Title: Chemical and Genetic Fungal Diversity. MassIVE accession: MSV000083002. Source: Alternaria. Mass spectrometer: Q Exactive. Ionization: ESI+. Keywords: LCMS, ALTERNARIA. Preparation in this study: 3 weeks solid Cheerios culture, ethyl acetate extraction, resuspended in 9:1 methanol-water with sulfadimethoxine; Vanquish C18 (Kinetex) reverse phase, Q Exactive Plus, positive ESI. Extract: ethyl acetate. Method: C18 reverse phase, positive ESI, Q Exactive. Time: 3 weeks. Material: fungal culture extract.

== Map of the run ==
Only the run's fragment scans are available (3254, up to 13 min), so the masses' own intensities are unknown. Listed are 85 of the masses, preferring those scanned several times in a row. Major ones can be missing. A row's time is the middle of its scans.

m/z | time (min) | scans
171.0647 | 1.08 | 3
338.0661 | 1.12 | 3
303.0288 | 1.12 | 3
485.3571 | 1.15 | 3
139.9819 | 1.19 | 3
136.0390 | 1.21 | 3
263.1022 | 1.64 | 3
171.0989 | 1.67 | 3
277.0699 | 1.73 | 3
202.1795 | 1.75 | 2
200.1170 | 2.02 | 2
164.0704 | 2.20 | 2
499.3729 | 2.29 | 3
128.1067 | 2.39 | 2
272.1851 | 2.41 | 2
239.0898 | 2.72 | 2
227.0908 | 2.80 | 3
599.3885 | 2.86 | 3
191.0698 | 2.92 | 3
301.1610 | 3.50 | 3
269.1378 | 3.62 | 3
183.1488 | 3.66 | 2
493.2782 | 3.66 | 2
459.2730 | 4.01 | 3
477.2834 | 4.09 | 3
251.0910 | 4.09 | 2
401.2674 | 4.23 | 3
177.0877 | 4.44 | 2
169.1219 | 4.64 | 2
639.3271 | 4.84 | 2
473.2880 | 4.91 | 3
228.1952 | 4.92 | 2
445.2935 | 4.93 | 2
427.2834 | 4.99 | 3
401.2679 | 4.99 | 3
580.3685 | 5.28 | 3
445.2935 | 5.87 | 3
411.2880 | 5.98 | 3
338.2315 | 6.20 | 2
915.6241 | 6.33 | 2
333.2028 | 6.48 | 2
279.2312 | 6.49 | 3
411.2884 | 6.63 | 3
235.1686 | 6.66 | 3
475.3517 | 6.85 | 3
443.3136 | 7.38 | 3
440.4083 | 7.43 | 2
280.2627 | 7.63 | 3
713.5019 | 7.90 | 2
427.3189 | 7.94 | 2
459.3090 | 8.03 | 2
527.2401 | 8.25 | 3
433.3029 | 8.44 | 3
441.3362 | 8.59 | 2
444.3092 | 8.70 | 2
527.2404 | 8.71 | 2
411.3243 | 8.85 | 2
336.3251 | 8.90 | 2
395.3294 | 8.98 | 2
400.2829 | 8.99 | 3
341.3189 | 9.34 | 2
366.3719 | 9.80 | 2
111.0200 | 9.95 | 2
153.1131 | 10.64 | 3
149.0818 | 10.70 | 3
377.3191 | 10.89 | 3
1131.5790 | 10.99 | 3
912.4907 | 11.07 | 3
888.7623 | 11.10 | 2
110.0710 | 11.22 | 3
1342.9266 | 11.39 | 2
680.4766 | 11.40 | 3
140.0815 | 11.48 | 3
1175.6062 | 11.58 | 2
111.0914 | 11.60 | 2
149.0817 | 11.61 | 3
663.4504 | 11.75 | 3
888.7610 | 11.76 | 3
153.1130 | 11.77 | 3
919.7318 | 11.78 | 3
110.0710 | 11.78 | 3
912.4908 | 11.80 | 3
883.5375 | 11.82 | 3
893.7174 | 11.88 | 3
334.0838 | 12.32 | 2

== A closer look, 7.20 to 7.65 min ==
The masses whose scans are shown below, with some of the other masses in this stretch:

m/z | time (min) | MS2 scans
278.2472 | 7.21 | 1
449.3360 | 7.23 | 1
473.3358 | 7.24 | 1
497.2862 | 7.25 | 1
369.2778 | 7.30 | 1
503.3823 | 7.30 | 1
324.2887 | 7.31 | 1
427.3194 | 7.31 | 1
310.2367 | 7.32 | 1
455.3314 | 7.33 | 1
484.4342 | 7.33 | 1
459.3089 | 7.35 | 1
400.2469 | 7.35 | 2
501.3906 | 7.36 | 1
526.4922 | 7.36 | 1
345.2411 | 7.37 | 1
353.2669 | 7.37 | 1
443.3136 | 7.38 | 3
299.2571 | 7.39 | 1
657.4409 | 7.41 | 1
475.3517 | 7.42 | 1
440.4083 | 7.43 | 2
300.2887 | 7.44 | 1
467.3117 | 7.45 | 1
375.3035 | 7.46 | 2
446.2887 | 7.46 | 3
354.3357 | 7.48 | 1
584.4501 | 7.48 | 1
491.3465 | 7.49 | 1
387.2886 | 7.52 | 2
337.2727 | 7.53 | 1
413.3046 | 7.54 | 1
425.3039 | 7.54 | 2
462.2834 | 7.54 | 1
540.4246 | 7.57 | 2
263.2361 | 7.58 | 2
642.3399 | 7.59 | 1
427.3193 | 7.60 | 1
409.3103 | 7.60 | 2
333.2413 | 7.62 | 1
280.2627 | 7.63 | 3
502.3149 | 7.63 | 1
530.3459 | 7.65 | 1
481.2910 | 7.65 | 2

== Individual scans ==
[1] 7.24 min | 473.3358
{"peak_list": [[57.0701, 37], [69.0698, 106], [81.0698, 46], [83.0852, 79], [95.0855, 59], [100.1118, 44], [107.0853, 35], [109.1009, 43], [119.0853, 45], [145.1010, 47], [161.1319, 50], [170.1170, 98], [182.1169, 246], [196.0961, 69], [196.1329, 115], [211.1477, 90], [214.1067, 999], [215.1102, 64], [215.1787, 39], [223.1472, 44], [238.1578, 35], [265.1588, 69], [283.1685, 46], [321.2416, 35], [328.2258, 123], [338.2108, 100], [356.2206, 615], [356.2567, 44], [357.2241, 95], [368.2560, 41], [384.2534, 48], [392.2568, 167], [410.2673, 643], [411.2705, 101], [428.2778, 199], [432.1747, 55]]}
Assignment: Mass differences fit C2H7N to 428.2778. Formula candidates: C28H45N2O4+ 0.51. Assuming C28H45N2O4+: assigned ions: 428.2778 C26H38NO4+, 410.2673 C26H36NO3+, 392.2568 C26H34NO2+, 384.2534 C24H34NO3+, 368.2560 C24H34NO2+, 356.2567 C23H34NO2+, 356.2206 C22H30NO3+, 328.2258 C21H30NO2+, 283.1685 C19H23O2+, 223.1472 C17H19+, 214.1067 C10H16NO4+, 211.1477 C16H19+, 196.1329 C11H18NO2+, 196.0961 C10H14NO3+, 182.1169 C10H16NO2+, 170.1170 C9H16NO2+, 161.1319 C12H17+, 145.1010 C11H13+, 119.0853 C9H11+, 109.1009 C8H13+, 100.1118 C6H14N+, 95.0855 C7H11+, 83.0852 C6H11+, 81.0698 C6H9+, 69.0698 C5H9+.

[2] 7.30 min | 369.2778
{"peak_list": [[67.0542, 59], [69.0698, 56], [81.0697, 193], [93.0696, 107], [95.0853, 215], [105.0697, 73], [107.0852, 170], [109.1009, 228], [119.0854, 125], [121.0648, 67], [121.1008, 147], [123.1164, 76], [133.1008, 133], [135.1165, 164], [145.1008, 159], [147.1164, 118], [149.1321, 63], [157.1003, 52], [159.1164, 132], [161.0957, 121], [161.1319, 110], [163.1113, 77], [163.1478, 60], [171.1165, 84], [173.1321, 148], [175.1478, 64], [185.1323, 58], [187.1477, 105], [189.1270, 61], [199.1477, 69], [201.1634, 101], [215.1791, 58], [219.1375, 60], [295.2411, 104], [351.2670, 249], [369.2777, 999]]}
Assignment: Composition C25H37O2+; not identified further. Estimated probability 1.00.
Annotated peaks: 67.0542 C5H7+; 69.0698 C5H9+; 81.0697 C6H9+; 93.0696 C7H9+; 95.0853 C7H11+; 105.0697 C8H9+; 107.0852 C8H11+; 109.1009 C8H13+; 119.0854 C9H11+; 121.0648 C8H9O+; 121.1008 C9H13+; 123.1164 C9H15+; 133.1008 C10H13+; 135.1165 C10H15+; 145.1008 C11H13+; 147.1164 C11H15+; 149.1321 C11H17+; 157.1003 C12H13+; 159.1164 C12H15+; 161.0957 C11H13O+; 161.1319 C12H17+; 163.1113 C11H15O+; 163.1478 C12H19+; 171.1165 C13H15+; 173.1321 C13H17+; 175.1478 C13H19+; 185.1323 C14H17+; 187.1477 C14H19+; 189.1270 C13H17O+; 199.1477 C15H19+; 201.1634 C15H21+; 215.1791 C16H23+; 219.1375 C14H19O2+; 295.2411 C22H31+ loss of C3H6O2; 351.2670 C25H35O+ loss of H2O; 369.2777 precursor

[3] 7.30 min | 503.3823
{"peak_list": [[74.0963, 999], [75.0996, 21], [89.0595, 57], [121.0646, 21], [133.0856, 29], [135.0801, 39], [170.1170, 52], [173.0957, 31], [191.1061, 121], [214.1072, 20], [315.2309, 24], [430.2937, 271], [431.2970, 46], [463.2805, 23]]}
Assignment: Ion formula probably C30H51N2O4+. This spectrum alone may not be enough to confirm it. Estimated probability 0.61.
Annotated peaks: 74.0963 C4H12N+; 170.1170 C9H16NO2+; 191.1061 C12H15O2+; 430.2937 C26H40NO4+ loss of C4H11N

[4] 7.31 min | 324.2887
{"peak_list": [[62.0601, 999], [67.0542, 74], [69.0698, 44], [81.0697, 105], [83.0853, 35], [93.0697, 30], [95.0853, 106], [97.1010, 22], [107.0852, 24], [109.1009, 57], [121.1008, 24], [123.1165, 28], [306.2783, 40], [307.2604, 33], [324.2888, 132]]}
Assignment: [M+H]+ of NAE 18:2, C20H37NO2. Estimated probability 0.98.
Annotated peaks: 62.0601 C2H8NO+; 67.0542 C5H7+; 69.0698 C5H9+; 81.0697 C6H9+; 95.0853 C7H11+; 109.1009 C8H13+; 324.2888 precursor

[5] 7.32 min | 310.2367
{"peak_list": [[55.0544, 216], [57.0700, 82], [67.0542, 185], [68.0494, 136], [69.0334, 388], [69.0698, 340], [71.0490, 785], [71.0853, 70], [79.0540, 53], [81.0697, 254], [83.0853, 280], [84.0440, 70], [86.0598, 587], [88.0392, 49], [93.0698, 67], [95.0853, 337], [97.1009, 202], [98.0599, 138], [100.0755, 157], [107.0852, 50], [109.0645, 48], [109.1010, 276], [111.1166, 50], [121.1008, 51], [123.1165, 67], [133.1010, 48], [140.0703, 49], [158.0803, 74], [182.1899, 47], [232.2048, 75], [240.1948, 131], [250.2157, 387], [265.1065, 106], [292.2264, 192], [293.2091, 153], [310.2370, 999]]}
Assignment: Composition C18H32NO3+; not identified further. Estimated probability 0.99.
Annotated peaks: 55.0544 C4H7+; 57.0700 C4H9+; 67.0542 C5H7+; 68.0494 C4H6N+; 69.0334 C4H5O+; 69.0698 C5H9+; 71.0490 C4H7O+; 71.0853 C5H11+; 79.0540 C6H7+; 81.0697 C6H9+; 83.0853 C6H11+; 84.0440 C4H6NO+; 86.0598 C4H8NO+; 88.0392 C3H6NO2+; 93.0698 C7H9+; 95.0853 C7H11+; 97.1009 C7H13+; 98.0599 C5H8NO+; 100.0755 C5H10NO+; 107.0852 C8H11+; 109.0645 C7H9O+; 109.1010 C8H13+; 111.1166 C8H15+; 121.1008 C9H13+; 123.1165 C9H15+; 133.1010 C10H13+; 140.0703 C7H10NO2+; 158.0803 C7H12NO3+; 182.1899 C12H24N+; 232.2048 C16H26N+ loss of C2H6O3; 240.1948 C14H26NO2+ loss of C4H6O; 250.2157 C16H28NO+ loss of C2H4O2; 292.2264 C18H30NO2+ loss of H2O; 293.2091 C18H29O3+ loss of NH3; 310.2370 precursor

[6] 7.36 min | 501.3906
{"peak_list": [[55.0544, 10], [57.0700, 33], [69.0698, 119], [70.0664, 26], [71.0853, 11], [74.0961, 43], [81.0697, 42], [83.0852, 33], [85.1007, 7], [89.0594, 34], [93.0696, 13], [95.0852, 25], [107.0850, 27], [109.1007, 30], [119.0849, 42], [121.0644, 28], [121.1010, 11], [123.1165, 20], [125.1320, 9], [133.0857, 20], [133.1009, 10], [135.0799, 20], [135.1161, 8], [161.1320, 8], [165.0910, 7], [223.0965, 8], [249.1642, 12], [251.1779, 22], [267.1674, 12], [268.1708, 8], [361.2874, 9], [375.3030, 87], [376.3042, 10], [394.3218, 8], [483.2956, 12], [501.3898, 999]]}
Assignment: Small ions: 165.0910 C10H13O2+, 161.1320 C12H17+, 135.1161 C10H15+, 135.0799 C9H11O+, 133.1009 C10H13+, 133.0857 C6H13O3+, 125.1320 C9H17+, 123.1165 C9H15+, 121.1010 C9H13+, 121.0644 C8H9O+, 119.0849 C9H11+, 109.1007 C8H13+, 107.0850 C8H11+, 95.0852 C7H11+, 93.0696 C7H9+, 89.0594 C4H9O2+, 85.1007 C6H13+, 83.0852 C6H11+, 81.0697 C6H9+, 74.0961 C4H12N+, 71.0853 C5H11+, 69.0698 C5H9+, 57.0700 C4H9+, 55.0544 C4H7+. Possible markers: 133.0857 (polyethylene glycol unit), 89.0594 (polyethylene glycol unit).

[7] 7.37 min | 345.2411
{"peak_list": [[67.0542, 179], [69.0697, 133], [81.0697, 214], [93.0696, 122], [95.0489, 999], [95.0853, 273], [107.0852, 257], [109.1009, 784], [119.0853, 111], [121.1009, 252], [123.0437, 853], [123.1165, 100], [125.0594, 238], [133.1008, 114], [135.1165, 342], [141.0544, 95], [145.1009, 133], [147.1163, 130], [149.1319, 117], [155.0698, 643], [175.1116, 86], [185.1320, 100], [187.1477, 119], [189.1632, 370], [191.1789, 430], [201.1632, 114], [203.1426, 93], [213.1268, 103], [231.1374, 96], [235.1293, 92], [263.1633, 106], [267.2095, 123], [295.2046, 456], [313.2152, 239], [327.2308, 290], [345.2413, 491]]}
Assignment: Composition C22H33O3+; not identified further. Estimated probability 1.00.
Annotated peaks: 67.0542 C5H7+; 69.0697 C5H9+; 81.0697 C6H9+; 93.0696 C7H9+; 95.0489 C6H7O+; 95.0853 C7H11+; 107.0852 C8H11+; 109.1009 C8H13+; 119.0853 C9H11+; 121.1009 C9H13+; 123.0437 C7H7O2+; 123.1165 C9H15+; 125.0594 C7H9O2+; 133.1008 C10H13+; 135.1165 C10H15+; 141.0544 C7H9O3+; 145.1009 C11H13+; 147.1163 C11H15+; 149.1319 C11H17+; 155.0698 C8H11O3+; 175.1116 C12H15O+; 185.1320 C14H17+; 187.1477 C14H19+; 189.1632 C14H21+; 191.1789 C14H23+; 201.1632 C15H21+; 203.1426 C14H19O+; 213.1268 C15H17O+; 231.1374 C15H19O2+; 263.1633 C16H23O3+ loss of C6H10; 267.2095 C20H27+ loss of C2H6O3; 295.2046 C21H27O+; 313.2152 C21H29O2+ loss of CH4O; 327.2308 C22H31O2+ loss of H2O; 345.2413 precursor

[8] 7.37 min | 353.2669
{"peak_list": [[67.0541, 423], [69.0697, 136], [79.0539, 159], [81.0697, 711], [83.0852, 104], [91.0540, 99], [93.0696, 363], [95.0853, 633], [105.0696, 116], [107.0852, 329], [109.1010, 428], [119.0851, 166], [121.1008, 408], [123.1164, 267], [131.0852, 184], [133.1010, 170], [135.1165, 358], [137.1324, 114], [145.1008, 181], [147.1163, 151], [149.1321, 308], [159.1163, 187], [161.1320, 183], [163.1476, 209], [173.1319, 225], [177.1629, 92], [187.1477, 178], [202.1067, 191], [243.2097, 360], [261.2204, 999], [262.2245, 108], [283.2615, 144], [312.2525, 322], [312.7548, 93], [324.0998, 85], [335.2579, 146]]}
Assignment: [M+H]+ of MG 18:3, C21H36O4. Estimated probability 0.93.
Annotated peaks: 67.0541 C5H7+; 69.0697 C5H9+; 79.0539 C6H7+; 81.0697 C6H9+; 83.0852 C6H11+; 91.0540 C7H7+; 93.0696 C7H9+; 95.0853 C7H11+; 105.0696 C8H9+; 107.0852 C8H11+; 109.1010 C8H13+; 119.0851 C9H11+; 121.1008 C9H13+; 123.1164 C9H15+; 131.0852 C10H11+; 133.1010 C10H13+; 135.1165 C10H15+; 137.1324 C10H17+; 145.1008 C11H13+; 147.1163 C11H15+; 149.1321 C11H17+; 159.1163 C12H15+; 161.1320 C12H17+; 163.1476 C12H19+; 173.1319 C13H17+; 177.1629 C13H21+; 187.1477 C14H19+; 243.2097 C18H27+; 261.2204 C18H29O+ loss of C3H8O3; 283.2615 C18H35O2+ loss of C3H2O2; 335.2579 C21H35O3+ loss of H2O

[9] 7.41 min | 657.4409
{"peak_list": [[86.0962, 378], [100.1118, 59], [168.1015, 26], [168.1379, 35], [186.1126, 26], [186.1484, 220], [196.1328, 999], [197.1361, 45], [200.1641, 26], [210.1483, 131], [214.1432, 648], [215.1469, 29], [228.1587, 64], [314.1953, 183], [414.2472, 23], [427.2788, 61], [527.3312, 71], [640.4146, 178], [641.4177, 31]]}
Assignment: Ion C33H61N4O9+, likely [M+NH4]+ of C33H57N3O9; structure open. Estimated probability 0.98.
Structure candidates for C33H57N3O9 [M+NH4]+, most likely first: Enniatin B, CC(C)C1OC(=O)C(C(C)C)N(C)C(=O)C(C(C)C)OC(=O)C(C(C)C)N(C)C(=O)C(C(C)C)OC(=O)C(C(C)C)N(C)C1=O, p=0.13; CCC(C)C1C(=O)OC(C(C)C)C(=O)N(C)C(C(C)C)C(=O)OC(C(C)C)C(=O)N(C)C(CC)C(=O)OC(C(C)C)C(=O)N1C (in silico), p=0.04; CCC(C)C1C(=O)OC(C(C)C)C(=O)N(C)C(C(C)CC)C(=O)OC(C(C)C)C(=O)N(C)C(C)C(=O)OC(C(C)C)C(=O)N1C, p=0.04; other, p=0.79
Annotated peaks: 86.0962 C5H12N+; 100.1118 C6H14N+; 186.1484 C10H20NO2+; 196.1328 C11H18NO2+; 210.1483 C12H20NO2+; 214.1432 C11H20NO3+; 228.1587 C12H22NO3+; 314.1953 C16H28NO5+; 427.2788 C22H39N2O6+; 527.3312 C27H47N2O8+; 640.4146 C33H58N3O9+ loss of NH3

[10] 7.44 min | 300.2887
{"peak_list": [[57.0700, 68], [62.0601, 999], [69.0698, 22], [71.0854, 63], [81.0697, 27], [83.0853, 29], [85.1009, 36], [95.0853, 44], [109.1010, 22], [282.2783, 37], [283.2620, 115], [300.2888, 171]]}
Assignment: [M+H]+, C18H37NO2, N(CCO)C(=O)CCCCCCCCCCCCCCC, Palmitoylethanolamide [level 2] Chain, branch and double-bond positions are not determined.
Annotated peaks: 57.0700 C4H9+; 62.0601 C2H8NO+; 69.0698 C5H9+; 71.0854 C5H11+; 81.0697 C6H9+; 83.0853 C6H11+; 85.1009 C6H13+; 95.0853 C7H11+; 109.1010 C8H13+; 282.2783 C18H36NO+ loss of H2O; 283.2620 C18H35O2+ loss of NH3; 300.2888 precursor

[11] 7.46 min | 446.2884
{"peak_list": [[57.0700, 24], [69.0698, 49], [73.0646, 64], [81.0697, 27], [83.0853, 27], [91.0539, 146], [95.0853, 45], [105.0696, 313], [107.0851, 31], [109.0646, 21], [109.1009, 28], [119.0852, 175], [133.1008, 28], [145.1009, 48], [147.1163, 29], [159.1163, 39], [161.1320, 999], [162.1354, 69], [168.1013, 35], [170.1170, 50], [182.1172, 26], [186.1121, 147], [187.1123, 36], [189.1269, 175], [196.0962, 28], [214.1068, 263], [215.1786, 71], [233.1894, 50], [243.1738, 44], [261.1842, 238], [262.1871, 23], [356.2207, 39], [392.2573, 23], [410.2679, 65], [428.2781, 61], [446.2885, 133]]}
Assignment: Composition C26H40NO5+; not identified further. Estimated probability 0.99.
Annotated peaks: 69.0698 C5H9+; 73.0646 C4H9O+; 91.0539 C7H7+; 95.0853 C7H11+; 105.0696 C8H9+; 119.0852 C9H11+; 145.1009 C11H13+; 161.1320 C12H17+; 170.1170 C9H16NO2+; 186.1121 C9H16NO3+; 189.1269 C13H17O+; 214.1068 C10H16NO4+; 215.1786 C16H23+; 233.1894 C16H25O+; 243.1738 C17H23O+; 261.1842 C17H25O2+; 410.2679 C26H36NO3+ loss of 2 H2O; 428.2781 C26H38NO4+ loss of H2O; 446.2885 precursor

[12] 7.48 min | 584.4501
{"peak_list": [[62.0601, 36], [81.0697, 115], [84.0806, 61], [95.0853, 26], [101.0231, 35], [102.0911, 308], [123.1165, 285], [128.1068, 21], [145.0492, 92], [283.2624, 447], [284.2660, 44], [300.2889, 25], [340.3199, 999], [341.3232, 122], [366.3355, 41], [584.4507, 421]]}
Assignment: Ion C33H62NO7+, likely [M+H]+ of C33H61NO7; structure open. Estimated probability 0.93.
Structure candidates for C33H61NO7 [M+H]+, most likely first: CCCCCCCCCCCCCCCC(=O)OCCN1C(C)(C)CC(OC(=O)CCC(=O)OCCO)CC1(C)C (in silico), p=0.19; other, p=0.81
Annotated peaks: 81.0697 C6H9+; 84.0806 C5H10N+; 102.0911 C5H12NO+; 123.1165 C9H15+; 145.0492 C6H9O4+; 283.2624 C18H35O2+; 340.3199 C21H42NO2+; 366.3355 C23H44NO2+; 584.4507 precursor

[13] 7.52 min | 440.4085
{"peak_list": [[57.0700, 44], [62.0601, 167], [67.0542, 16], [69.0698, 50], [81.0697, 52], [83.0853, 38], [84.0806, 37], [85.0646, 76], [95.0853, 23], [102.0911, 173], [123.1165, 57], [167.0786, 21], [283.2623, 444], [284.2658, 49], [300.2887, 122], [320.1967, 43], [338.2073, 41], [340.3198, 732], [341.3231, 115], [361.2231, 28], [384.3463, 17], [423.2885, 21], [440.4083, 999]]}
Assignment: Ion C27H54NO3+, likely [M+H]+ of C27H53NO3; structure open. Estimated probability 0.96.
Structure candidates for C27H53NO3 [M+H]+, most likely first: CCCCCCCCCCCCCCCC(=O)OCCN1C(C)(C)CC(O)CC1(C)C (in silico), p=0.20; other, p=0.80
Annotated peaks: 57.0700 C4H9+; 62.0601 C2H8NO+; 69.0698 C5H9+; 81.0697 C6H9+; 83.0853 C6H11+; 84.0806 C5H10N+; 85.0646 C5H9O+; 102.0911 C5H12NO+; 123.1165 C9H15+; 283.2623 C18H35O2+; 300.2887 C18H38NO2+; 340.3198 C21H42NO2+; 440.4083 precursor

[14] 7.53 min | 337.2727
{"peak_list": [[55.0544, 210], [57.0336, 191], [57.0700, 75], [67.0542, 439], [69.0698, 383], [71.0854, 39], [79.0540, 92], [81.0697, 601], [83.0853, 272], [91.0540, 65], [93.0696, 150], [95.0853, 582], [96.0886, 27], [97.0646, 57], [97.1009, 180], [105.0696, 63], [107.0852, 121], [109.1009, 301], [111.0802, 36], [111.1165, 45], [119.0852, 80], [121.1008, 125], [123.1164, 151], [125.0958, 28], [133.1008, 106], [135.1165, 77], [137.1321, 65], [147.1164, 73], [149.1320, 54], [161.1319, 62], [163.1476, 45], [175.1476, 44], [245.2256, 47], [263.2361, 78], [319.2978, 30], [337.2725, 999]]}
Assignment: Composition C21H37O3+; not identified further. Estimated probability 1.00.
Annotated peaks: 55.0544 C4H7+; 57.0336 C3H5O+; 57.0700 C4H9+; 67.0542 C5H7+; 69.0698 C5H9+; 71.0854 C5H11+; 79.0540 C6H7+; 81.0697 C6H9+; 83.0853 C6H11+; 91.0540 C7H7+; 93.0696 C7H9+; 95.0853 C7H11+; 97.0646 C6H9O+; 97.1009 C7H13+; 105.0696 C8H9+; 107.0852 C8H11+; 109.1009 C8H13+; 111.0802 C7H11O+; 111.1165 C8H15+; 119.0852 C9H11+; 121.1008 C9H13+; 123.1164 C9H15+; 125.0958 C8H13O+; 133.1008 C10H13+; 135.1165 C10H15+; 137.1321 C10H17+; 147.1164 C11H15+; 149.1320 C11H17+; 161.1319 C12H17+; 163.1476 C12H19+; 175.1476 C13H19+; 245.2256 C18H29+ loss of C3H8O3; 263.2361 C18H31O+ loss of C3H6O2; 337.2725 precursor

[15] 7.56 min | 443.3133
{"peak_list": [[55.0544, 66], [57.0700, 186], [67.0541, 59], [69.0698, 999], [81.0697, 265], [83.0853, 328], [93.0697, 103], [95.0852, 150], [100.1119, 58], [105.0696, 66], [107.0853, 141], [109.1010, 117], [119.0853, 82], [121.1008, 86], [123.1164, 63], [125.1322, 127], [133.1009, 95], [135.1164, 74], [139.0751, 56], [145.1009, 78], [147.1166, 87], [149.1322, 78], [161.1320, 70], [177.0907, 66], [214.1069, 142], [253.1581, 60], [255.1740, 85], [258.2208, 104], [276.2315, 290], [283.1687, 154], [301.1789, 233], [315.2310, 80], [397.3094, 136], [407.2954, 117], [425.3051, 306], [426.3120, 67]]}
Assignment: Ion formula probably C28H43O4+. Estimated probability 0.62.
Annotated peaks: 55.0544 C4H7+; 57.0700 C4H9+; 67.0541 C5H7+; 69.0698 C5H9+; 81.0697 C6H9+; 83.0853 C6H11+; 93.0697 C7H9+; 95.0852 C7H11+; 105.0696 C8H9+; 107.0853 C8H11+; 109.1010 C8H13+; 119.0853 C9H11+; 121.1008 C9H13+; 123.1164 C9H15+; 125.1322 C9H17+; 133.1009 C10H13+; 135.1164 C10H15+; 139.0751 C8H11O2+; 145.1009 C11H13+; 147.1166 C11H15+; 149.1322 C11H17+; 161.1320 C12H17+; 177.0907 C11H13O2+; 253.1581 C18H21O+; 255.1740 C18H23O+; 283.1687 C19H23O2+; 301.1789 C19H25O3+; 315.2310 C21H31O2+; 397.3094 C27H41O2+ loss of CH2O2; 425.3051 C28H41O3+ loss of H2O

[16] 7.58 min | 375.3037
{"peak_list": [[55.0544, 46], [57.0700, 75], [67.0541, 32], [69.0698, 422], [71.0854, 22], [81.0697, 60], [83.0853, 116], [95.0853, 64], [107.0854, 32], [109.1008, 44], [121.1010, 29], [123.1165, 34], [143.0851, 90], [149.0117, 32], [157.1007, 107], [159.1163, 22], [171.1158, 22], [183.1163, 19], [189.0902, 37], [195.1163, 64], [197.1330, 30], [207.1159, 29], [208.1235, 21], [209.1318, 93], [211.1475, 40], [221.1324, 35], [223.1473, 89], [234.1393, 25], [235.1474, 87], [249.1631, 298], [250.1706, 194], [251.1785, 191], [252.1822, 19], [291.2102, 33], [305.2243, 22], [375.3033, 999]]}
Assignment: Composition C28H39+; not identified further. Estimated probability 1.00.
Annotated peaks: 55.0544 C4H7+; 57.0700 C4H9+; 67.0541 C5H7+; 69.0698 C5H9+; 71.0854 C5H11+; 81.0697 C6H9+; 83.0853 C6H11+; 95.0853 C7H11+; 107.0854 C8H11+; 109.1008 C8H13+; 121.1010 C9H13+; 123.1165 C9H15+; 143.0851 C11H11+; 157.1007 C12H13+; 159.1163 C12H15+; 171.1158 C13H15+; 183.1163 C14H15+; 195.1163 C15H15+; 207.1159 C16H15+; 209.1318 C16H17+; 211.1475 C16H19+; 221.1324 C17H17+; 223.1473 C17H19+; 235.1474 C18H19+; 249.1631 C19H21+; 250.1706 C19H22+•; 251.1785 C19H23+; 291.2102 C22H27+ loss of C6H12; 305.2243 C23H29+ loss of C5H10; 375.3033 precursor

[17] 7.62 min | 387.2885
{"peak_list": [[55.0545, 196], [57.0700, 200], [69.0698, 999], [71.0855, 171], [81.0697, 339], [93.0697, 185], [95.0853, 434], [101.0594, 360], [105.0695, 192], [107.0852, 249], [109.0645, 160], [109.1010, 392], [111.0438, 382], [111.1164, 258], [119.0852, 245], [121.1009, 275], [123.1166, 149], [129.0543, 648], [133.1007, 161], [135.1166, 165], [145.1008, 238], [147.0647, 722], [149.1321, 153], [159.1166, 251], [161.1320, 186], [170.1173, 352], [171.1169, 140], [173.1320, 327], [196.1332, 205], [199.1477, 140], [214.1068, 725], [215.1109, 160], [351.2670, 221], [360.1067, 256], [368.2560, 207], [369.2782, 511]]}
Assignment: Composition C25H39O3+; not identified further. Estimated probability 0.94.
Annotated peaks: 55.0545 C4H7+; 57.0700 C4H9+; 69.0698 C5H9+; 71.0855 C5H11+; 81.0697 C6H9+; 93.0697 C7H9+; 95.0853 C7H11+; 101.0594 C5H9O2+; 105.0695 C8H9+; 107.0852 C8H11+; 109.0645 C7H9O+; 109.1010 C8H13+; 111.0438 C6H7O2+; 111.1164 C8H15+; 119.0852 C9H11+; 121.1009 C9H13+; 123.1166 C9H15+; 129.0543 C6H9O3+; 133.1007 C10H13+; 135.1166 C10H15+; 145.1008 C11H13+; 149.1321 C11H17+; 159.1166 C12H15+; 161.1320 C12H17+; 171.1169 C13H15+; 173.1320 C13H17+; 199.1477 C15H19+; 351.2670 C25H35O+ loss of 2 H2O; 369.2782 C25H37O2+ loss of H2O

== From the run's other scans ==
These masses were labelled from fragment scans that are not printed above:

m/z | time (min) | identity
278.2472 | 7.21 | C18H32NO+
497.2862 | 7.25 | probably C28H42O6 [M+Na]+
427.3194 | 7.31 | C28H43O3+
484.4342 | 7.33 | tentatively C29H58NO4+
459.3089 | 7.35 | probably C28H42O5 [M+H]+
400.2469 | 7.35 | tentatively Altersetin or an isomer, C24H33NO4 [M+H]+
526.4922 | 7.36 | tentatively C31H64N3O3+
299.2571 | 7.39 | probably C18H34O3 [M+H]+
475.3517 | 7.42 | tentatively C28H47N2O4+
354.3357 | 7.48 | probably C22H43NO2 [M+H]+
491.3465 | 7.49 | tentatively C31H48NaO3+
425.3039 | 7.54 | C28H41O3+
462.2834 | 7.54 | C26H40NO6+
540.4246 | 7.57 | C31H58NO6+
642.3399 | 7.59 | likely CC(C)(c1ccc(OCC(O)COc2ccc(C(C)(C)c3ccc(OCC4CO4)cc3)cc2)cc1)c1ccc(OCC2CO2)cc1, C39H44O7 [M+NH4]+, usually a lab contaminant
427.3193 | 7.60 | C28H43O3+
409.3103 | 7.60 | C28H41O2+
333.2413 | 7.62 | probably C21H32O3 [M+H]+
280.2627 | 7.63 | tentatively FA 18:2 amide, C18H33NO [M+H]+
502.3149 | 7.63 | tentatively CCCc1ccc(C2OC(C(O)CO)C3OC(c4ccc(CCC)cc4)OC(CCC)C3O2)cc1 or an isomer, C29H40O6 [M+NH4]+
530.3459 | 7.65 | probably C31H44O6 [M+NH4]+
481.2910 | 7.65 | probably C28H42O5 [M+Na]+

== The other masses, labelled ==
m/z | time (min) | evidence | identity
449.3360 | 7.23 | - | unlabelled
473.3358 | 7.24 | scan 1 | unlabelled
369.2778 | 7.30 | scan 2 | C25H37O2+
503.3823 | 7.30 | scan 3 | tentatively C30H51N2O4+
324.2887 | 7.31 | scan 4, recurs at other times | NAE 18:2, C20H37NO2 [M+H]+ (perhaps background, or a peak's tail)
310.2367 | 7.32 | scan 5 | C18H32NO3+
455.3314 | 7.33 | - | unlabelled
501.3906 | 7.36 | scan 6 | unlabelled
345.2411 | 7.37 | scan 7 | C22H33O3+
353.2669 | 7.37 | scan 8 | MG 18:3, C21H36O4 [M+H]+
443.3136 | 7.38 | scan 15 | tentatively C28H43O4+
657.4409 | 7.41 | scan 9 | probably C33H57N3O9 [M+NH4]+
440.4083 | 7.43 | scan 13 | probably C27H53NO3 [M+H]+
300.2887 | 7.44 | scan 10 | putatively Palmitoylethanolamide or an isomer, C18H37NO2 [M+H]+
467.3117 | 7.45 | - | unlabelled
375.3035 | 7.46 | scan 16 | C28H39+
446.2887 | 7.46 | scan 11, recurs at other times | C26H40NO5+ (perhaps background, or a peak's tail)
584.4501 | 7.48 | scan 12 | probably C33H61NO7 [M+H]+
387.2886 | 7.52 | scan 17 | C25H39O3+
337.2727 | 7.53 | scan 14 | C21H37O3+
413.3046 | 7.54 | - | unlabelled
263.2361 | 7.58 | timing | probably [M+H-NH3]+ of the molecule that gives 280.2627 (tentatively FA 18:2 amide)

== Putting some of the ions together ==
- At 7.63 min, 2 masses probably come from one molecule, tentatively FA 18:2 amide (C18H33NO): 280.2627 [M+H]+ and 263.2361 [M+H-NH3]+.